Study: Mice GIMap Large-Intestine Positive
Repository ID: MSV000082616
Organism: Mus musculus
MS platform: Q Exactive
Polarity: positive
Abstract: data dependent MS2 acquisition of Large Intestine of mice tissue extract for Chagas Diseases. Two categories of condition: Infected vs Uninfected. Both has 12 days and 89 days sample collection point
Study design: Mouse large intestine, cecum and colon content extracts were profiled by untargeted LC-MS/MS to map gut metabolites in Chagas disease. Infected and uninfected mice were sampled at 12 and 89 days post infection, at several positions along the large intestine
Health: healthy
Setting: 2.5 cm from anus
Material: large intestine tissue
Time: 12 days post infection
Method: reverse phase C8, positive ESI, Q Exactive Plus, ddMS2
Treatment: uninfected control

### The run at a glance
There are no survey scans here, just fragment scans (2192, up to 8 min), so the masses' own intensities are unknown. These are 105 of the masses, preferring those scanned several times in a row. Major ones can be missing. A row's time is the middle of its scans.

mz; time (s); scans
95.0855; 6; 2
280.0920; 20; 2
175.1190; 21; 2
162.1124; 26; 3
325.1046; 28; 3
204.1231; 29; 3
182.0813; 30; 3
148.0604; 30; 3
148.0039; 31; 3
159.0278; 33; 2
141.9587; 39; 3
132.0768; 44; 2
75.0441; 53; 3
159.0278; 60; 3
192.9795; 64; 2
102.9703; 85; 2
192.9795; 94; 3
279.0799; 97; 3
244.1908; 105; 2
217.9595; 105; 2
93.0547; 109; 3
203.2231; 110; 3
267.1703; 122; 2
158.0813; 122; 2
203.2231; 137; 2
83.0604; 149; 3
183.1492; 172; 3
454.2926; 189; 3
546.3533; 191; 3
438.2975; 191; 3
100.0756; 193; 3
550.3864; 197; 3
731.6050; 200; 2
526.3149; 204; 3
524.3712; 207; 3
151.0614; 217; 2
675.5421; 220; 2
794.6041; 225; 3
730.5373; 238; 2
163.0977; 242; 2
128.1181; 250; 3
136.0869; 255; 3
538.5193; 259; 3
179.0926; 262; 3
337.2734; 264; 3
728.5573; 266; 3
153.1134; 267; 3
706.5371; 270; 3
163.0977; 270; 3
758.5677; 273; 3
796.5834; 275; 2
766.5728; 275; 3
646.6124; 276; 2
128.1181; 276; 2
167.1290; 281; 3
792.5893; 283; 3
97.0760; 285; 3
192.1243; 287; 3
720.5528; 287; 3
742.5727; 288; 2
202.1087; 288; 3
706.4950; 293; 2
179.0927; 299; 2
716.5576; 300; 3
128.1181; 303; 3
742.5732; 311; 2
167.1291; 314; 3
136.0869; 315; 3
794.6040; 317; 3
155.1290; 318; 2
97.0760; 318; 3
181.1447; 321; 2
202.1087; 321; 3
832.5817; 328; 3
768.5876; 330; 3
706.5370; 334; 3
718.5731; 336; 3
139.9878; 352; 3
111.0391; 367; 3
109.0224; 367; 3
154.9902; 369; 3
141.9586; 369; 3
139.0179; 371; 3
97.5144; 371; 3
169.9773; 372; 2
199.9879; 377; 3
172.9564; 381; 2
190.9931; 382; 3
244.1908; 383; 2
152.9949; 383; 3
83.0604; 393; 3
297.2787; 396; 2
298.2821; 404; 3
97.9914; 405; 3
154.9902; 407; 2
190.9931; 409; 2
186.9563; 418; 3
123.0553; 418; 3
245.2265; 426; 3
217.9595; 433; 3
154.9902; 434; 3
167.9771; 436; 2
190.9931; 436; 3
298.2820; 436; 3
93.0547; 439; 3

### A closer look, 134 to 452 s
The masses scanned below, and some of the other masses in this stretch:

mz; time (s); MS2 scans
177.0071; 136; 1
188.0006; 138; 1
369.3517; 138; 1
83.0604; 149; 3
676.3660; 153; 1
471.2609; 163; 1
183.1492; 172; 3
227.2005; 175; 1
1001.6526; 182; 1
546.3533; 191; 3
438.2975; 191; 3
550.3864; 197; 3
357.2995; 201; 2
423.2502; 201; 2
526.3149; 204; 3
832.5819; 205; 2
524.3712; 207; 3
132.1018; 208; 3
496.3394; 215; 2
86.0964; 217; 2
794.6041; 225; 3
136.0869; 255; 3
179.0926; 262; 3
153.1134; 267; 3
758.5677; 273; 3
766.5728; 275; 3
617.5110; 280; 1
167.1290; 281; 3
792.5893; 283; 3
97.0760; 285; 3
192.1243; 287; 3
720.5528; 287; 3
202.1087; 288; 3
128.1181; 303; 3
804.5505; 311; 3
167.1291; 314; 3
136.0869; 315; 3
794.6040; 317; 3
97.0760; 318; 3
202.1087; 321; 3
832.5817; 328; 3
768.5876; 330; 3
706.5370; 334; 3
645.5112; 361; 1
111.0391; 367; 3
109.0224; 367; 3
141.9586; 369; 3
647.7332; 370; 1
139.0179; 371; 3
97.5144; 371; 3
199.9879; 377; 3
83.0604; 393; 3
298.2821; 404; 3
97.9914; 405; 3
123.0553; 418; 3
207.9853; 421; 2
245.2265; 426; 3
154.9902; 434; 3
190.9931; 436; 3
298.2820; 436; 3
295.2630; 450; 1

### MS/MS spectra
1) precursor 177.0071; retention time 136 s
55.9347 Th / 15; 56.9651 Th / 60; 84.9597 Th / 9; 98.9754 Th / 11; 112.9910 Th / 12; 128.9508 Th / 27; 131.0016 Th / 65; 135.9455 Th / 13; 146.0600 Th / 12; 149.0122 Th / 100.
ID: Reads as inorganic or metal-containing ion. Estimated probability 0.80.

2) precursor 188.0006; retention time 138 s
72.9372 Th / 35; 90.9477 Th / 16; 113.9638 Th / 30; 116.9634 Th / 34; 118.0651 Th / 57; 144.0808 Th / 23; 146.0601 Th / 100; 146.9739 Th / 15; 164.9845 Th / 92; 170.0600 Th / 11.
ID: Probably not a sample metabolite as such: iron adduct ion, FeC5H10NO3+. Estimated probability 0.95.

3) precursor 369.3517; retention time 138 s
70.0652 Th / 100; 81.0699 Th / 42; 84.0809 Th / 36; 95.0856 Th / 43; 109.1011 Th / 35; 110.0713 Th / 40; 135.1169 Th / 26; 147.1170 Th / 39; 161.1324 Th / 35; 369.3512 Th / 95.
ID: By mass alone: 161.1324 C12H17+, 147.1170 C11H15+, 135.1169 C10H15+, 110.0713 C5H8N3+, 109.1011 C8H13+, 95.0856 C7H11+, 84.0809 C5H10N+, 81.0699 C6H9+, 70.0652 C4H8N+. Commonly read as 110.0713 (histidine immonium), 84.0809 (lysine or pipecolate immonium), 70.0652 (proline immonium), though other structures fit. Formula: undetermined. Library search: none.

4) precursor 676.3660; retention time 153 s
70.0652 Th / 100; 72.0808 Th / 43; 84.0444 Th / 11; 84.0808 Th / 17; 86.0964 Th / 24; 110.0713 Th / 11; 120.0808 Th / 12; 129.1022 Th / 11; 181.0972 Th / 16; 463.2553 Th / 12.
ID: C32H50N7O9+; most likely C32H49N7O9 as [M+H]+. No structure assigned. Estimated probability 0.87. Class: Carboxylic acids and derivatives.
Peak formulas, by exact mass:
m/z 70.0652 C4H8N+
m/z 72.0808 C4H10N+
m/z 84.0444 C4H6NO+
m/z 84.0808 C5H10N+
m/z 86.0964 C5H12N+
m/z 110.0713 C5H8N3+
m/z 120.0808 C8H10N+
m/z 129.1022 C6H13N2O+
m/z 181.0972 C9H13N2O2+
m/z 463.2553 C23H35N4O6+

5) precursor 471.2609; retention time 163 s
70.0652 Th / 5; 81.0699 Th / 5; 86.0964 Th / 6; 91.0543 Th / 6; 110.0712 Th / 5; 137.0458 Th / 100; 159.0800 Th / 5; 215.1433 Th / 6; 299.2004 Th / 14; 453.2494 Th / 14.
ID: Precursor loses H2O to 453.2494. By mass alone: 137.0458 C5H5N4O+, 110.0712 C5H8N3+, 91.0543 C7H7+, 86.0964 C5H12N+, 81.0699 C6H9+, 70.0652 C4H8N+. Candidate ion formulas, none certain: C25H35N4O5+ 0.35. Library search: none.

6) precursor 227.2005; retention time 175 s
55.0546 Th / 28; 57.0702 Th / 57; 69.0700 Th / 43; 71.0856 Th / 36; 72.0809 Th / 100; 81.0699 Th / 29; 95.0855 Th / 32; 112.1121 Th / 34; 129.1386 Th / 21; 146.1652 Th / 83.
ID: By mass alone: 95.0855 C7H11+, 81.0699 C6H9+, 71.0856 C5H11+, 69.0700 C5H9+, 57.0702 C4H9+, 55.0546 C4H7+. Formula: undetermined. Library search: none.

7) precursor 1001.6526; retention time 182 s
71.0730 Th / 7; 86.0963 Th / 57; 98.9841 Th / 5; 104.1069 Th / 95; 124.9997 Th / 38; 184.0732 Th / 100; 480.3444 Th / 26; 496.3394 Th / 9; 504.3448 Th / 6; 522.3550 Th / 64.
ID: By mass alone: 104.1069 C5H14NO+, 86.0963 C5H12N+. Commonly read as 104.1069 (choline), though other structures fit. Formula: undetermined. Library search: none.

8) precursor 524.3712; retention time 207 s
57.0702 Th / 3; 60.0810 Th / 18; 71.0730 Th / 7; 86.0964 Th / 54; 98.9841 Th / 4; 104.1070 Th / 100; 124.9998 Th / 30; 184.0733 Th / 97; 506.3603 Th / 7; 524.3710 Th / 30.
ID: [M+H]+ of LPC 18:0, C26H54NO7P (rule-based lipid annotation).
Peak formulas, by exact mass:
m/z 60.0810 C3H10N+
m/z 86.0964 C5H12N+
m/z 104.1070 C5H14NO+
m/z 124.9998 C2H6O4P+
m/z 184.0733 C5H15NO4P+
m/z 506.3603 C26H53NO6P+ loss of H2O
m/z 524.3710 precursor

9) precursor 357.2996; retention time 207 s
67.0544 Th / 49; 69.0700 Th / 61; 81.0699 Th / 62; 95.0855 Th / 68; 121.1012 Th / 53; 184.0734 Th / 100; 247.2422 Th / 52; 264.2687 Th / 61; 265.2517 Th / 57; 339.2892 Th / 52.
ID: Level 4: C21H40O4 | [M+H]+.
Peak formulas, by exact mass:
m/z 67.0544 C5H7+
m/z 69.0700 C5H9+
m/z 81.0699 C6H9+
m/z 95.0855 C7H11+
m/z 121.1012 C9H13+
m/z 247.2422 C18H31+
m/z 265.2517 C18H33O+ loss of C3H8O3
m/z 339.2892 C21H39O3+ loss of H2O

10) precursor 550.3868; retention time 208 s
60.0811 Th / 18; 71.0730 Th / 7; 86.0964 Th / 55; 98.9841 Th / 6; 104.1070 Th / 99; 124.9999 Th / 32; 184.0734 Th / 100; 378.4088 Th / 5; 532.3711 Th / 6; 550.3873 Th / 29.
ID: Lipid: LPC 20:1 (C28H56NO7P, [M+H]+).
Peak formulas, by exact mass:
m/z 60.0811 C3H10N+
m/z 86.0964 C5H12N+
m/z 98.9841 H4O4P+
m/z 104.1070 C5H14NO+
m/z 124.9999 C2H6O4P+
m/z 184.0734 C5H15NO4P+
m/z 378.4088 C26H52N+
m/z 550.3873 precursor

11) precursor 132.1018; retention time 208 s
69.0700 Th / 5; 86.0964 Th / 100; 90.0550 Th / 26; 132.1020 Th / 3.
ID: C6H14NO2+; most likely C6H13NO2 as [M+H]+. No structure assigned. Estimated probability 0.98. Class: Carboxylic acids and derivatives.
Peak formulas, by exact mass:
m/z 69.0700 C5H9+ loss of CH5NO2
m/z 86.0964 C5H12N+ loss of CH2O2
m/z 90.0550 C3H8NO2+ loss of C3H6
m/z 132.1020 precursor
Possible structures for C6H13NO2 [M+H]+ (probability):
Leucine, CC(C)CC(N)C(=O)O: 0.35
Isoleucine, CCC(C)C(N)C(=O)O: 0.06
none of these: 0.59

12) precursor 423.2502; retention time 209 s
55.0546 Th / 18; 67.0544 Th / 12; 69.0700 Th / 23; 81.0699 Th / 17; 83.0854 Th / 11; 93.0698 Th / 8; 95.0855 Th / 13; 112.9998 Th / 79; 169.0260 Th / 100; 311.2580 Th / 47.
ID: C20H40O7P+; most likely C20H39O7P as [M+H]+. No structure assigned. Estimated probability 0.98. Class: Glycerophospholipids.
Peak formulas, by exact mass:
m/z 55.0546 C4H7+
m/z 67.0544 C5H7+
m/z 69.0700 C5H9+
m/z 81.0699 C6H9+
m/z 83.0854 C6H11+
m/z 93.0698 C7H9+
m/z 95.0855 C7H11+
m/z 112.9998 CH6O4P+
m/z 169.0260 C4H10O5P+
m/z 311.2580 C19H35O3+
Possible structures for C20H39O7P [M+H]+ (probability):
CCCCCCC=CCCCCCCCC(=O)OCC(O)COP(=O)(O)OC (in silico): 0.18
none of these: 0.82

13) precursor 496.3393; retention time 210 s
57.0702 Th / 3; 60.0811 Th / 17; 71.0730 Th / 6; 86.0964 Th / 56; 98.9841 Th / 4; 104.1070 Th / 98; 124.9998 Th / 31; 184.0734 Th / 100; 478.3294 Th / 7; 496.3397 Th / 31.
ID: lysophosphatidylcholine; LPC 16:0; C24H50NO7P; [M+H]+.
Peak formulas, by exact mass:
m/z 60.0811 C3H10N+
m/z 86.0964 C5H12N+
m/z 104.1070 C5H14NO+
m/z 124.9998 C2H6O4P+
m/z 184.0734 C5H15NO4P+
m/z 478.3294 C24H49NO6P+ loss of H2O
m/z 496.3397 precursor

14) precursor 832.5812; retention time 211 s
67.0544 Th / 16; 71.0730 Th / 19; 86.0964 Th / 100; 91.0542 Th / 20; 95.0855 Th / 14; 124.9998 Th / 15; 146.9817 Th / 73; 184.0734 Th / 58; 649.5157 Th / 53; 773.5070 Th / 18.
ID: Tentative composition C46H84NNaO8P+. Estimated probability 0.57. Class: Glycerophospholipids.
Peak formulas, by exact mass:
m/z 67.0544 C5H7+
m/z 86.0964 C5H12N+
m/z 91.0542 C7H7+
m/z 95.0855 C7H11+
m/z 146.9817 C2H5NaO4P+
m/z 773.5070 C43H75NaO8P+ loss of C3H9N

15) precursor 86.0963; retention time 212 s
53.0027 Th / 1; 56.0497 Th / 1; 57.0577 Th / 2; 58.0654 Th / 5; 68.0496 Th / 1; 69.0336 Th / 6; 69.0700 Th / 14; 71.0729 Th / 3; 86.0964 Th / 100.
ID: Ion formula C5H12N+; adduct and structure open. Possibly formed in the source. Estimated probability 1.00.
Peak formulas, by exact mass:
m/z 56.0497 C3H6N+ loss of C2H6
m/z 58.0654 C3H8N+ loss of C2H4
m/z 69.0700 C5H9+ loss of NH3
m/z 86.0964 precursor

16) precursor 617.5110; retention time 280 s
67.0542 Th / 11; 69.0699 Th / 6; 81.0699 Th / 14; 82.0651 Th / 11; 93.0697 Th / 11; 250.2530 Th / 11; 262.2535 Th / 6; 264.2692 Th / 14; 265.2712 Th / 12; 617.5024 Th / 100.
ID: By mass alone: 93.0697 C7H9+, 82.0651 C5H8N+, 81.0699 C6H9+, 69.0699 C5H9+, 67.0542 C5H7+. Formula: undetermined. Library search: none.

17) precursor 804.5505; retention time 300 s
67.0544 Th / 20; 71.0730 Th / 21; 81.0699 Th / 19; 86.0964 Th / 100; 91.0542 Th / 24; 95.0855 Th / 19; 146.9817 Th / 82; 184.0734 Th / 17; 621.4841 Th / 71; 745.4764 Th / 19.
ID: Tentatively the lipid PC 36:4 (C44H80NO8P, [M+Na]+). Estimated probability 0.58.
Peak formulas, by exact mass:
m/z 67.0544 C5H7+
m/z 81.0699 C6H9+
m/z 86.0964 C5H12N+
m/z 91.0542 C7H7+
m/z 95.0855 C7H11+
m/z 146.9817 C2H5NaO4P+
m/z 745.4764 C41H71NaO8P+ loss of C3H9N

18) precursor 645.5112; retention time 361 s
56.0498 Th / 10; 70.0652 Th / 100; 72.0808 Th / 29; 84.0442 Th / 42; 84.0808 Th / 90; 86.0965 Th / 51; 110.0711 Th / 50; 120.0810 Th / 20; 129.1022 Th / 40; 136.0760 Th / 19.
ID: By mass alone: 136.0760 C8H10NO+, 129.1022 C6H13N2O+, 120.0810 C8H10N+, 110.0711 C5H8N3+, 86.0965 C5H12N+, 84.0808 C5H10N+, 84.0442 C4H6NO+, 72.0808 C4H10N+, 70.0652 C4H8N+, 56.0498 C3H6N+. Commonly read as 136.0760 (tyrosine immonium), 120.0810 (phenylalanine immonium), 110.0711 (histidine immonium), though other structures fit. Formula: undetermined. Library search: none.

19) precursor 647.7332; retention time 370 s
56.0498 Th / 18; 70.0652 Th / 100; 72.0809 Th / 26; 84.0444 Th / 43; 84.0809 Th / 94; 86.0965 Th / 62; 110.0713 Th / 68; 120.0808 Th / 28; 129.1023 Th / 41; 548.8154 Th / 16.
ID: By mass alone: 129.1023 C6H13N2O+, 120.0808 C8H10N+, 110.0713 C5H8N3+, 86.0965 C5H12N+, 84.0809 C5H10N+, 84.0444 C4H6NO+, 72.0809 C4H10N+, 70.0652 C4H8N+, 56.0498 C3H6N+. Commonly read as 120.0808 (phenylalanine immonium), 110.0713 (histidine immonium), 86.0965 (leucine or isoleucine immonium), though other structures fit. Formula: undetermined. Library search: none.

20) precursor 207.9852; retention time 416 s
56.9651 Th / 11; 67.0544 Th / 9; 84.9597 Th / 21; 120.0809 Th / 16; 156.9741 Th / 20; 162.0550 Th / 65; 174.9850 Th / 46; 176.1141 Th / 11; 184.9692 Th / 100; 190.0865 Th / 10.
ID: Formula: undetermined. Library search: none.

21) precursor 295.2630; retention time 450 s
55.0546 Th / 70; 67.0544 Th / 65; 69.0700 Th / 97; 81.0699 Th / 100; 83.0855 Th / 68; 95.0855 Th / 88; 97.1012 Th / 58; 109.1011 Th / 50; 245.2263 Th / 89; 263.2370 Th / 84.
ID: Tentatively the lipid FA 18:1;O methyl ester (C19H36O3, [M+H-H2O]+). Estimated probability 0.66.
Peak formulas, by exact mass:
m/z 55.0546 C4H7+
m/z 67.0544 C5H7+
m/z 69.0700 C5H9+
m/z 81.0699 C6H9+
m/z 83.0855 C6H11+
m/z 95.0855 C7H11+
m/z 97.1012 C7H13+
m/z 109.1011 C8H13+
m/z 245.2263 C18H29+
m/z 263.2370 C18H31O+ loss of CH4O

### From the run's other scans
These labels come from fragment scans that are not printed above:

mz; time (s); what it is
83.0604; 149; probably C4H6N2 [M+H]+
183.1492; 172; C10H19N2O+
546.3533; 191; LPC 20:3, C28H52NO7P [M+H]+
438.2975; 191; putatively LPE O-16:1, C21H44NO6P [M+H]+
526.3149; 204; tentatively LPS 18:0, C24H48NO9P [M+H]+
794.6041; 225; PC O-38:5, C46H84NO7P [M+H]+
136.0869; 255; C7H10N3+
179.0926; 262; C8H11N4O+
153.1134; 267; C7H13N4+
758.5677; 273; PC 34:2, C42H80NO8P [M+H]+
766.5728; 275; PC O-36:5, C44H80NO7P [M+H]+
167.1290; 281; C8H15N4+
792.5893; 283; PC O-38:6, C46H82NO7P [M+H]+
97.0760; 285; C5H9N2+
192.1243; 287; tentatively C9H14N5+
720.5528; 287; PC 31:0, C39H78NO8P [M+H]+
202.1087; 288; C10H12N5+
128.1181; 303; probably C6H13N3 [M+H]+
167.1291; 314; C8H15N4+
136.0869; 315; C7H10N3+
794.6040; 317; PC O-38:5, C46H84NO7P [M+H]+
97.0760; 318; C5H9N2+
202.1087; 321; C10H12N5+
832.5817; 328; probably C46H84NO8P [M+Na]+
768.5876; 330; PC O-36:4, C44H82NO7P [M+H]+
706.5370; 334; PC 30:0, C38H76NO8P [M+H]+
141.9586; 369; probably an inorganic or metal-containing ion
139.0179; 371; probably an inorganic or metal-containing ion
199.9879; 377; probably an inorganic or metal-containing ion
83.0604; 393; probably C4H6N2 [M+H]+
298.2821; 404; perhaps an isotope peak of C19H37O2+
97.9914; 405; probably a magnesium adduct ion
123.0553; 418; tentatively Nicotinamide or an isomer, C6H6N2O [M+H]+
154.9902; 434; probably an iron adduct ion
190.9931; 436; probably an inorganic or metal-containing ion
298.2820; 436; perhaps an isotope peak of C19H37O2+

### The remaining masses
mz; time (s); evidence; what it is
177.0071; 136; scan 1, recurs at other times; probably an inorganic or metal-containing ion (perhaps background, or a peak's tail)
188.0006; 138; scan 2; probably an iron adduct ion
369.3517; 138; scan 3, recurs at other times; unknown (perhaps background, or a peak's tail)
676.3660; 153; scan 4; probably C32H49N7O9 [M+H]+
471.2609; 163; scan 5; unknown
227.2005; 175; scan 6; unknown
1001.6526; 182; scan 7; unknown
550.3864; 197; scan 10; LPC 20:1, C28H56NO7P [M+H]+
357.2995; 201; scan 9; probably C21H40O4 [M+H]+
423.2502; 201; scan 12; probably C20H39O7P [M+H]+
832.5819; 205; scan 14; tentatively C46H84NNaO8P+
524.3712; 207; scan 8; LPC 18:0, C26H54NO7P [M+H]+
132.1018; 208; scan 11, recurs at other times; probably C6H13NO2 [M+H]+ (perhaps background, or a peak's tail)
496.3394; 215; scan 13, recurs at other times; LPC 16:0, C24H50NO7P [M+H]+ (perhaps background, or a peak's tail)
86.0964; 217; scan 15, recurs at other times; C5H12N+ (perhaps background, or a peak's tail)
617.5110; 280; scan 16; unknown
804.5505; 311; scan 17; tentatively PC 36:4, C44H80NO8P [M+Na]+
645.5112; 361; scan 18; unknown
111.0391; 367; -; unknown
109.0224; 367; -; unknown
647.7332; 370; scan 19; unknown
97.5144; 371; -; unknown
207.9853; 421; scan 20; unknown
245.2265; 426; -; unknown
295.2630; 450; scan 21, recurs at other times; tentatively FA 18:1;O methyl ester, C19H36O3 [M+H-H2O]+ (perhaps background, or a peak's tail)